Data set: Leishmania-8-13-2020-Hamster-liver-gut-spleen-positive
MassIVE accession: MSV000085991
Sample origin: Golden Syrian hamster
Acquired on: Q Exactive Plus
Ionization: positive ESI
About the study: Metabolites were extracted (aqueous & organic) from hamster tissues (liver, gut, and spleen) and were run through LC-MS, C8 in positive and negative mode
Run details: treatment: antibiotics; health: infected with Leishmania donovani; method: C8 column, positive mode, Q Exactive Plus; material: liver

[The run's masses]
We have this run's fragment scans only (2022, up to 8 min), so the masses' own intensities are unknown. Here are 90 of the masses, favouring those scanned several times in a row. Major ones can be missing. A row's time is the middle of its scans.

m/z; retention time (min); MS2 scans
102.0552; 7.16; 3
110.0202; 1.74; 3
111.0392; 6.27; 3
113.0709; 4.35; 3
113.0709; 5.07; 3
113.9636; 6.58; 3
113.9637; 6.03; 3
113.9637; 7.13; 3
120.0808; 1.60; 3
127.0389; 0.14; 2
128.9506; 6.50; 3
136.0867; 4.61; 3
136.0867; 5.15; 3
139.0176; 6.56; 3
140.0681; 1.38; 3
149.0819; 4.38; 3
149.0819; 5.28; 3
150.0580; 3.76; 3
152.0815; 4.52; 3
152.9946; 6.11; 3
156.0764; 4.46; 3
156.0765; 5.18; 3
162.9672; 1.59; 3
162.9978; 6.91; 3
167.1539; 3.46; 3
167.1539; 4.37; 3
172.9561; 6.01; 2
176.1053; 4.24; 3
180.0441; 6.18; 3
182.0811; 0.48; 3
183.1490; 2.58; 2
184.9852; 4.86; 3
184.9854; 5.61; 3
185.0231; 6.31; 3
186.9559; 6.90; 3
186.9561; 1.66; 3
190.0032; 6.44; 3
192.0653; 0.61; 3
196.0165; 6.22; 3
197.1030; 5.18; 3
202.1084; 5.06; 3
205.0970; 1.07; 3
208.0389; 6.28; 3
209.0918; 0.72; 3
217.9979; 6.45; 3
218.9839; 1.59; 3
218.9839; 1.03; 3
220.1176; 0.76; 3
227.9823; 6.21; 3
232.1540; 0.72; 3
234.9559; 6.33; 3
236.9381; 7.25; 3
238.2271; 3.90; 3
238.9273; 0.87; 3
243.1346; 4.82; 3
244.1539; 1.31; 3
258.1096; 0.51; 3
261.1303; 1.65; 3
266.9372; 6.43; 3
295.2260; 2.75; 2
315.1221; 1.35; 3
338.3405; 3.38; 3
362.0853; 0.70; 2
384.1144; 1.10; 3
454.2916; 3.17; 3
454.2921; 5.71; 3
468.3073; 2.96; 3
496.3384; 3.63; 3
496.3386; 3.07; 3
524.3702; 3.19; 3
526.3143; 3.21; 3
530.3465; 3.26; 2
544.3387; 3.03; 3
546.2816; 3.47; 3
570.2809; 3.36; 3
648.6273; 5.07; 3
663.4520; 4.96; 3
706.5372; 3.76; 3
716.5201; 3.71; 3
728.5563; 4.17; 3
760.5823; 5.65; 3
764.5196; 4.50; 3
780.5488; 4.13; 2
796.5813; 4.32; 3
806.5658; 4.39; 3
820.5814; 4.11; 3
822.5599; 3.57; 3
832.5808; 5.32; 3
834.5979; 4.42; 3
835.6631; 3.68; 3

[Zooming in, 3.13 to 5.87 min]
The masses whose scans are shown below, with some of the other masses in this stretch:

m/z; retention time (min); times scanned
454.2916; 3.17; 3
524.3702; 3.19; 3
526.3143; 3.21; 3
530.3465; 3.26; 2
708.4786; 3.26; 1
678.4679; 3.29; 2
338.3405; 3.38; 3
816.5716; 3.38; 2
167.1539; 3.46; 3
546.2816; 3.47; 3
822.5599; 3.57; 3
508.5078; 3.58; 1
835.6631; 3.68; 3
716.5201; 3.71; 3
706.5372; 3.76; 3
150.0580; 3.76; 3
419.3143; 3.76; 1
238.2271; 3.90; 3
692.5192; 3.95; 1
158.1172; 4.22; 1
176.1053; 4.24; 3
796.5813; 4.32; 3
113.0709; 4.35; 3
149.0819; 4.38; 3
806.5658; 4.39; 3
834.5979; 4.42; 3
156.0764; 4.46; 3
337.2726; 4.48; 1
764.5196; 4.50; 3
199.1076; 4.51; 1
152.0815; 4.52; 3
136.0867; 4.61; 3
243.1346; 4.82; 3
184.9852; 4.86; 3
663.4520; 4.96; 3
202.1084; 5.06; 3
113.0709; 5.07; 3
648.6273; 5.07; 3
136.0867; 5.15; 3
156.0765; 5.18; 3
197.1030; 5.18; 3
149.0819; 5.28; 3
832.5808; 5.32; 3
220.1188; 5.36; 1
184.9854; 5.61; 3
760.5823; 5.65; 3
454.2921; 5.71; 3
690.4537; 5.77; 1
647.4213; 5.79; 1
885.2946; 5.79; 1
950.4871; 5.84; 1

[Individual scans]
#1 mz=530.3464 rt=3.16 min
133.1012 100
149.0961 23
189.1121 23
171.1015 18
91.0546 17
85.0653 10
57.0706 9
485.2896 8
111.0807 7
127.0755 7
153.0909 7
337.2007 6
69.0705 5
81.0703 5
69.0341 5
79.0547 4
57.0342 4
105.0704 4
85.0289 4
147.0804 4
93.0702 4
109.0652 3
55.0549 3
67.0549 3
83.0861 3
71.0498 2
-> Ion C31H48NO6+, likely [M+NH4]+ of C31H44O6; structure open. Class: Benzene and substituted derivatives.
Annotated peaks: 485.2896 C29H41O6+ (C2H7N lost) | 337.2007 C19H29O5+ | 189.1121 C9H17O4+ | 171.1015 C9H15O3+ | 153.0909 C9H13O2+ | 149.0961 C10H13O+ | 133.1012 C10H13+ | 127.0755 C7H11O2+ | 111.0807 C7H11O+ | 91.0546 C7H7+ | 85.0653 C5H9O+ | 81.0703 C6H9+ | 79.0547 C6H7+ | 69.0705 C5H9+ | 69.0341 C4H5O+ | 57.0706 C4H9+ | 57.0342 C3H5O+

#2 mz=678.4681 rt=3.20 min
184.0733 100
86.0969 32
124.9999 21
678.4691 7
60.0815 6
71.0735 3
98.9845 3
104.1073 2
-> Composition C35H69NO9P+; not identified further. Class: Glycerophospholipids.
Annotated peaks: 678.4691 C35H69NO9P+ precursor | 184.0733 C5H15NO4P+ | 124.9999 C2H6O4P+ | 86.0969 C5H12N+ | 60.0815 C3H10N+

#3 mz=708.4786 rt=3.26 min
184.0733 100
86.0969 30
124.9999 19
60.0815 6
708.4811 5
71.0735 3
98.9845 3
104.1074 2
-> Composition C36H71NO10P+; not identified further. Class: Glycerophospholipids.
Annotated peaks: 708.4811 C36H71NO10P+ precursor | 184.0733 C5H15NO4P+ | 124.9999 C2H6O4P+ | 86.0969 C5H12N+ | 60.0815 C3H10N+

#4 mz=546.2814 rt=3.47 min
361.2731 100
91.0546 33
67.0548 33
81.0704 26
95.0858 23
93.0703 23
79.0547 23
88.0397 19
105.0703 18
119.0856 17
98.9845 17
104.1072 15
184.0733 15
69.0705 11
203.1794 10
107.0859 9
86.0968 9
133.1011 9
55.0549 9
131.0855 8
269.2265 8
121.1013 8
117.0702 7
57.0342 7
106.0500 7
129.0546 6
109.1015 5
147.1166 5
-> [M+H]+ of LPS 20:4, C26H44NO9P.
Annotated peaks: 361.2731 C23H37O3+ | 269.2265 C20H29+ | 203.1794 C15H23+ | 184.0733 C5H15NO4P+ | 147.1166 C11H15+ | 133.1011 C10H13+ | 131.0855 C10H11+ | 129.0546 C6H9O3+ | 121.1013 C9H13+ | 119.0856 C9H11+ | 117.0702 C9H9+ | 109.1015 C8H13+ | 107.0859 C8H11+ | 106.0500 C3H8NO3+ | 105.0703 C8H9+ | 104.1072 C5H14NO+ | 98.9845 H4O4P+ | 95.0858 C7H11+ | 93.0703 C7H9+ | 91.0546 C7H7+ | 88.0397 C3H6NO2+ | 86.0968 C5H12N+ | 81.0704 C6H9+ | 79.0547 C6H7+ | 69.0705 C5H9+ | 67.0548 C5H7+ | 57.0342 C3H5O+ | 55.0549 C4H7+

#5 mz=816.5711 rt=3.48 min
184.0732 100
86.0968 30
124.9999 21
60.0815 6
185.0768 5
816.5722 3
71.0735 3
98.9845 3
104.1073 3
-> Composition C42H84NNaO10P+; not identified further. This ion alone may not settle the call.
Annotated peaks: 816.5722 C42H84NNaO10P+ precursor | 86.0968 C5H12N+ | 60.0815 C3H10N+

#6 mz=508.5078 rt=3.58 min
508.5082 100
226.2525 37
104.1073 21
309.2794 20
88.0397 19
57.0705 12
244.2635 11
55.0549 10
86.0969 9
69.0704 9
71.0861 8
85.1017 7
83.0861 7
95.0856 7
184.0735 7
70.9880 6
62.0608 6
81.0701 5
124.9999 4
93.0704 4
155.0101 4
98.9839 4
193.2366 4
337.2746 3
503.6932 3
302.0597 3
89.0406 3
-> Best ion formula, uncertain: C33H66NO2+.
Annotated peaks: 508.5082 C33H66NO2+ precursor | 309.2794 C20H37O2+ | 244.2635 C15H34NO+ | 226.2525 C15H32N+ | 104.1073 C5H14NO+ | 95.0856 C7H11+ | 93.0704 C7H9+ | 88.0397 C3H6NO2+ | 86.0969 C5H12N+ | 85.1017 C6H13+ | 83.0861 C6H11+ | 81.0701 C6H9+ | 71.0861 C5H11+ | 69.0704 C5H9+ | 62.0608 C2H8NO+ | 57.0705 C4H9+ | 55.0549 C4H7+

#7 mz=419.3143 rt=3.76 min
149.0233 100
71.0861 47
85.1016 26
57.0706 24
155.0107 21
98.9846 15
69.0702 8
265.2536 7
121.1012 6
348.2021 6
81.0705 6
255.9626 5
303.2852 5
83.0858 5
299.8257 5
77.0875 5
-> Ranked ion formulas (unconfirmed): C26H43O4+, score 0.80. Under C26H43O4+: assigned product ions: 265.2536 C18H33O+, 149.0233 C8H5O3+, 121.1012 C9H13+, 85.1016 C6H13+, 83.0858 C6H11+, 81.0705 C6H9+, 71.0861 C5H11+, 69.0702 C5H9+, 57.0706 C4H9+. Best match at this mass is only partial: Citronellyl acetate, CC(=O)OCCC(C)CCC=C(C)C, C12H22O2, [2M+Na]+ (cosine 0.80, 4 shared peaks).

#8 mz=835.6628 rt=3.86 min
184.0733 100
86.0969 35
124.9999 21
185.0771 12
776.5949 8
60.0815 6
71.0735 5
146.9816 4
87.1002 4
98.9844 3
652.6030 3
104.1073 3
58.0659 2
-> Best ion formula, uncertain: C47H93N2NaO6P+.
Annotated peaks: 776.5949 C44H84NNaO6P+ (C3H9N lost) | 146.9816 C2H5NaO4P+ | 86.0969 C5H12N+ | 60.0815 C3H10N+

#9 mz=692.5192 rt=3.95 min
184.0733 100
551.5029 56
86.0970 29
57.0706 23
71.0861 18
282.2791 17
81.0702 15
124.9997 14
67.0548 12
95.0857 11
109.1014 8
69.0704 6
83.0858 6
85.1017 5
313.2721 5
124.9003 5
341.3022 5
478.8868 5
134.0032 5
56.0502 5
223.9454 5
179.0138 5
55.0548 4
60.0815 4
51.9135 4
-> Composition C37H75NO8P+; not identified further. Class: Glycerophospholipids. This scan alone may not settle the call.
Annotated peaks: 551.5029 C35H67O4+ | 282.2791 C18H36NO+ | 184.0733 C5H15NO4P+ | 124.9997 C2H6O4P+ | 109.1014 C8H13+ | 95.0857 C7H11+ | 86.0970 C5H12N+ | 85.1017 C6H13+ | 83.0858 C6H11+ | 81.0702 C6H9+ | 71.0861 C5H11+ | 69.0704 C5H9+ | 67.0548 C5H7+ | 60.0815 C3H10N+ | 57.0706 C4H9+ | 56.0502 C3H6N+ | 55.0548 C4H7+

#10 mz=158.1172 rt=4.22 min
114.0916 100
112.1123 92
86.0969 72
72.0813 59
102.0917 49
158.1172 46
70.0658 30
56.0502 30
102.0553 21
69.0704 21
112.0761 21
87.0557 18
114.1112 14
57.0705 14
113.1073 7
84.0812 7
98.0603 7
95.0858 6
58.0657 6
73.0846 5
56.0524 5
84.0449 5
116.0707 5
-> Ion C8H16NO2+, likely [M+H]+ of C8H15NO2; structure open.
Annotated peaks: 158.1172 C8H16NO2+ precursor | 116.0707 C5H10NO2+ (C3H6 lost) | 114.0916 C6H12NO+ (C2H4O lost) | 112.1123 C7H14N+ (CH2O2 lost) | 112.0761 C6H10NO+ (C2H6O lost) | 102.0917 C5H12NO+ (C3H4O lost) | 102.0553 C4H8NO2+ (C4H8 lost) | 98.0603 C5H8NO+ (C3H8O lost) | 95.0858 C7H11+ (CH5NO2 lost) | 86.0969 C5H12N+ (C3H4O2 lost) | 84.0812 C5H10N+ (C3H6O2 lost) | 84.0449 C4H6NO+ (C4H10O lost) | 72.0813 C4H10N+ (C4H6O2 lost) | 70.0658 C4H8N+ (C4H8O2 lost) | 69.0704 C5H9+ (C3H7NO2 lost) | 58.0657 C3H8N+ | 57.0705 C4H9+ | 56.0502 C3H6N+

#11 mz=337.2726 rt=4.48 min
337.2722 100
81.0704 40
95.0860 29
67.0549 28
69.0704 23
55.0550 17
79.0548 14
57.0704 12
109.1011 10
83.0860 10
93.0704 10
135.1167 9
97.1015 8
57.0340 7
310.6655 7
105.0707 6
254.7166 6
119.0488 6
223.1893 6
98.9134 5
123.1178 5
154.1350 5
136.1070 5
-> Ranked ion formulas (unconfirmed): C21H37O3+, score 0.89. Under C21H37O3+: fragment formulas: 135.1167 C10H15+, 123.1178 C9H15+, 119.0488 C8H7O+, 109.1011 C8H13+, 105.0707 C8H9+, 97.1015 C7H13+, 95.0860 C7H11+, 93.0704 C7H9+, 83.0860 C6H11+, 81.0704 C6H9+, 79.0548 C6H7+, 69.0704 C5H9+, 67.0549 C5H7+, 57.0704 C4H9+, 57.0340 C3H5O+, 55.0550 C4H7+.

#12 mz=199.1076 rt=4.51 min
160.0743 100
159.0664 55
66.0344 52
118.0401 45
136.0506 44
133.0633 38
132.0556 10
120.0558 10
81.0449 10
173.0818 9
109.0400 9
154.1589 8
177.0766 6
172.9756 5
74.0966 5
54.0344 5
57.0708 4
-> Fragments with one fitting formula: 120.0558 C6H6N3+, 109.0400 C5H5N2O+, 81.0449 C4H5N2+, 66.0344 C4H4N+.

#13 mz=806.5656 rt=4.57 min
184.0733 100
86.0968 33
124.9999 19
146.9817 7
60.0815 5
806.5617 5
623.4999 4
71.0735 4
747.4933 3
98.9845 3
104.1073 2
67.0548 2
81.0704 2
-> Likely the lipid PC 38:6 (C46H80NO8P, [M+H]+).
Annotated peaks: 184.0733 C5H15NO4P+ | 124.9999 C2H6O4P+ | 86.0968 C5H12N+ | 60.0815 C3H10N+

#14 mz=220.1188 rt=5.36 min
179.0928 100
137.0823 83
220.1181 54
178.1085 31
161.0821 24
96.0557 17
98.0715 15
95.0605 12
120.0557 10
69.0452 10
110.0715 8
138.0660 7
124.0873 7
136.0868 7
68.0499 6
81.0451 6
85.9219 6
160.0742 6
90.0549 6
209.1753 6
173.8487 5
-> Precursor loses C2H2O to 178.1085. Ranked ion formulas (unconfirmed): C10H14N5O+, score 0.88. Under C10H14N5O+: fragment formulas: 179.0928 C8H11N4O+, 178.1085 C8H12N5+, 161.0821 C8H9N4+, 138.0660 C6H8N3O+, 137.0823 C6H9N4+, 136.0868 C7H10N3+, 124.0873 C6H10N3+, 120.0557 C6H6N3+, 110.0715 C5H8N3+, 98.0715 C4H8N3+, 96.0557 C4H6N3+, 95.0605 C5H7N2+, 81.0451 C4H5N2+, 69.0452 C3H5N2+, 68.0499 C4H6N+.

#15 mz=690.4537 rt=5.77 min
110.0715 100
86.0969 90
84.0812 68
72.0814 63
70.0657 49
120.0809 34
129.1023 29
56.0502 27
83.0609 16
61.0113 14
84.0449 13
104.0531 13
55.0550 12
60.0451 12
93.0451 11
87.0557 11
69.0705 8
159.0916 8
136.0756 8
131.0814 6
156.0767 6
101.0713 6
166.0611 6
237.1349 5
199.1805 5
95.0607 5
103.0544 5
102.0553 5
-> Fragments with one fitting formula: 159.0916 C10H11N2+, 156.0767 C6H10N3O2+, 131.0814 C5H11N2O2+, 120.0809 C8H10N+, 110.0715 C5H8N3+, 101.0713 C4H9N2O+, 95.0607 C5H7N2+, 93.0451 C5H5N2+, 87.0557 C3H7N2O+, 86.0969 C5H12N+, 84.0812 C5H10N+, 84.0449 C4H6NO+, 83.0609 C4H7N2+, 72.0814 C4H10N+, 70.0657 C4H8N+, 69.0705 C5H9+, 60.0451 C2H6NO+, 56.0502 C3H6N+, 55.0550 C4H7+. Possible markers: 120.0809 (phenylalanine immonium), 110.0715 (histidine immonium), 86.0969 (leucine or isoleucine immonium).

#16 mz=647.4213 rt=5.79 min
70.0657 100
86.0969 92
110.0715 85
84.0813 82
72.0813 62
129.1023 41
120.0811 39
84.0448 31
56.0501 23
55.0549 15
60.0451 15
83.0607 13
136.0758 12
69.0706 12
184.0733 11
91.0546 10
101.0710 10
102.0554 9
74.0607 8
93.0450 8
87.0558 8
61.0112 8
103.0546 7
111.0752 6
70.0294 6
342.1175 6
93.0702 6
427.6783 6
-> Fragments with one fitting formula: 120.0811 C8H10N+, 110.0715 C5H8N3+, 103.0546 C8H7+, 102.0554 C4H8NO2+, 101.0710 C4H9N2O+, 93.0702 C7H9+, 93.0450 C5H5N2+, 91.0546 C7H7+, 87.0558 C3H7N2O+, 86.0969 C5H12N+, 84.0813 C5H10N+, 84.0448 C4H6NO+, 83.0607 C4H7N2+, 74.0607 C3H8NO+, 72.0813 C4H10N+, 70.0657 C4H8N+, 70.0294 C3H4NO+, 69.0706 C5H9+, 60.0451 C2H6NO+, 56.0501 C3H6N+, 55.0549 C4H7+. Possible markers: 120.0811 (phenylalanine immonium), 110.0715 (histidine immonium), 84.0813 (lysine or pipecolate immonium).

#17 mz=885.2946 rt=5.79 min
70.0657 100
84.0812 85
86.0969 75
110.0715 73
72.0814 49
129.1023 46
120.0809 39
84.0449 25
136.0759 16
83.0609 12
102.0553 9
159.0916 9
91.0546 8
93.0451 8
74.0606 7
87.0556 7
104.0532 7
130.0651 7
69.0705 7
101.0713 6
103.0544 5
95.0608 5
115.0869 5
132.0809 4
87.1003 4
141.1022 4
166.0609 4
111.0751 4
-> Fragments with one fitting formula: 159.0916 C10H11N2+, 130.0651 C9H8N+, 120.0809 C8H10N+, 110.0715 C5H8N3+, 103.0544 C8H7+, 102.0553 C4H8NO2+, 101.0713 C4H9N2O+, 93.0451 C5H5N2+, 91.0546 C7H7+, 87.0556 C3H7N2O+, 86.0969 C5H12N+, 84.0812 C5H10N+, 84.0449 C4H6NO+, 83.0609 C4H7N2+, 74.0606 C3H8NO+, 72.0814 C4H10N+, 70.0657 C4H8N+, 69.0705 C5H9+. Possible markers: 120.0809 (phenylalanine immonium), 110.0715 (histidine immonium), 86.0969 (leucine or isoleucine immonium).

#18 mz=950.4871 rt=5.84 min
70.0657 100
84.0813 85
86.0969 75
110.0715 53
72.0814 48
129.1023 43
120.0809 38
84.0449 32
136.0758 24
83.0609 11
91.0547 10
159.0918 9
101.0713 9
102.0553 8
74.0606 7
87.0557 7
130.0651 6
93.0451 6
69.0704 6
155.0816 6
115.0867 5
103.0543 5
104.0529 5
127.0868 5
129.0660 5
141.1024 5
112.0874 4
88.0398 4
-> Fragments with one fitting formula: 159.0918 C10H11N2+, 130.0651 C9H8N+, 120.0809 C8H10N+, 115.0867 C5H11N2O+, 110.0715 C5H8N3+, 103.0543 C8H7+, 102.0553 C4H8NO2+, 101.0713 C4H9N2O+, 93.0451 C5H5N2+, 91.0547 C7H7+, 87.0557 C3H7N2O+, 86.0969 C5H12N+, 84.0813 C5H10N+, 84.0449 C4H6NO+, 83.0609 C4H7N2+, 74.0606 C3H8NO+, 72.0814 C4H10N+, 70.0657 C4H8N+, 69.0704 C5H9+. Possible markers: 120.0809 (phenylalanine immonium), 110.0715 (histidine immonium), 86.0969 (leucine or isoleucine immonium).

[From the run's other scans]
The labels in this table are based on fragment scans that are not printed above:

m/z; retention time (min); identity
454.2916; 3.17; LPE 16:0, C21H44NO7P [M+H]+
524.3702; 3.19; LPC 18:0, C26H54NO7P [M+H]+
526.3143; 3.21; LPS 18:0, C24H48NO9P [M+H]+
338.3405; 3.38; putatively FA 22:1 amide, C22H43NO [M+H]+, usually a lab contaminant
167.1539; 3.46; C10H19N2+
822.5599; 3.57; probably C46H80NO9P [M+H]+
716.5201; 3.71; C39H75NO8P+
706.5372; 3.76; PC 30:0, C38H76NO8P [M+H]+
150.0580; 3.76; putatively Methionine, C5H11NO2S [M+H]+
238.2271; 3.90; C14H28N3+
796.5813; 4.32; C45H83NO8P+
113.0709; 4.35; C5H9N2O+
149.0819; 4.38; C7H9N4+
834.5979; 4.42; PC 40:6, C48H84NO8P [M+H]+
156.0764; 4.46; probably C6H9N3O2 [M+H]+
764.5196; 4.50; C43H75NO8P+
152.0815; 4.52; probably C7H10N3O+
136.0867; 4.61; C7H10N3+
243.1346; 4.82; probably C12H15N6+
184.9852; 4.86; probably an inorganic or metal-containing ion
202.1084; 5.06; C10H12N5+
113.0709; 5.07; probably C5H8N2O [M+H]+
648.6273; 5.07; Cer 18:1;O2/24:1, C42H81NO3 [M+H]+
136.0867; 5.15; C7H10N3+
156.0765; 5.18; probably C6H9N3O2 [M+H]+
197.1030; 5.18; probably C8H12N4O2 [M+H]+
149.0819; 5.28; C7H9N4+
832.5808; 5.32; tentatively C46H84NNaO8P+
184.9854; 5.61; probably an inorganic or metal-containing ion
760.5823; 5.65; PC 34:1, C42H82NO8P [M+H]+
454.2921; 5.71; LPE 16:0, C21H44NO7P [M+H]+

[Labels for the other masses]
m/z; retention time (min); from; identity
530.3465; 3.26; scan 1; probably C31H44O6 [M+NH4]+
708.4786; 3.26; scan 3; C36H71NO10P+
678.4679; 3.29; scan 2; C35H69NO9P+
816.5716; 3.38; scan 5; probably C42H84NNaO10P+
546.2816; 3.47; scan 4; LPS 20:4, C26H44NO9P [M+H]+
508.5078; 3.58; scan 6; tentatively C33H66NO2+
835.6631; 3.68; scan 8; tentatively C47H93N2NaO6P+
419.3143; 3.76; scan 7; unknown
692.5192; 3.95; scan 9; probably C37H75NO8P+
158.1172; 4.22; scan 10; probably C8H15NO2 [M+H]+
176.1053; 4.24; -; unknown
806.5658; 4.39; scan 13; likely PC 38:6, C46H80NO8P [M+H]+
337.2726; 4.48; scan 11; unknown
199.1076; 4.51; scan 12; unknown
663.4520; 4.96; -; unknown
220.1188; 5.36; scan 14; unknown
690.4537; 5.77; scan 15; unknown
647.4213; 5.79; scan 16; unknown
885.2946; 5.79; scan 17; unknown
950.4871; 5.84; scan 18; unknown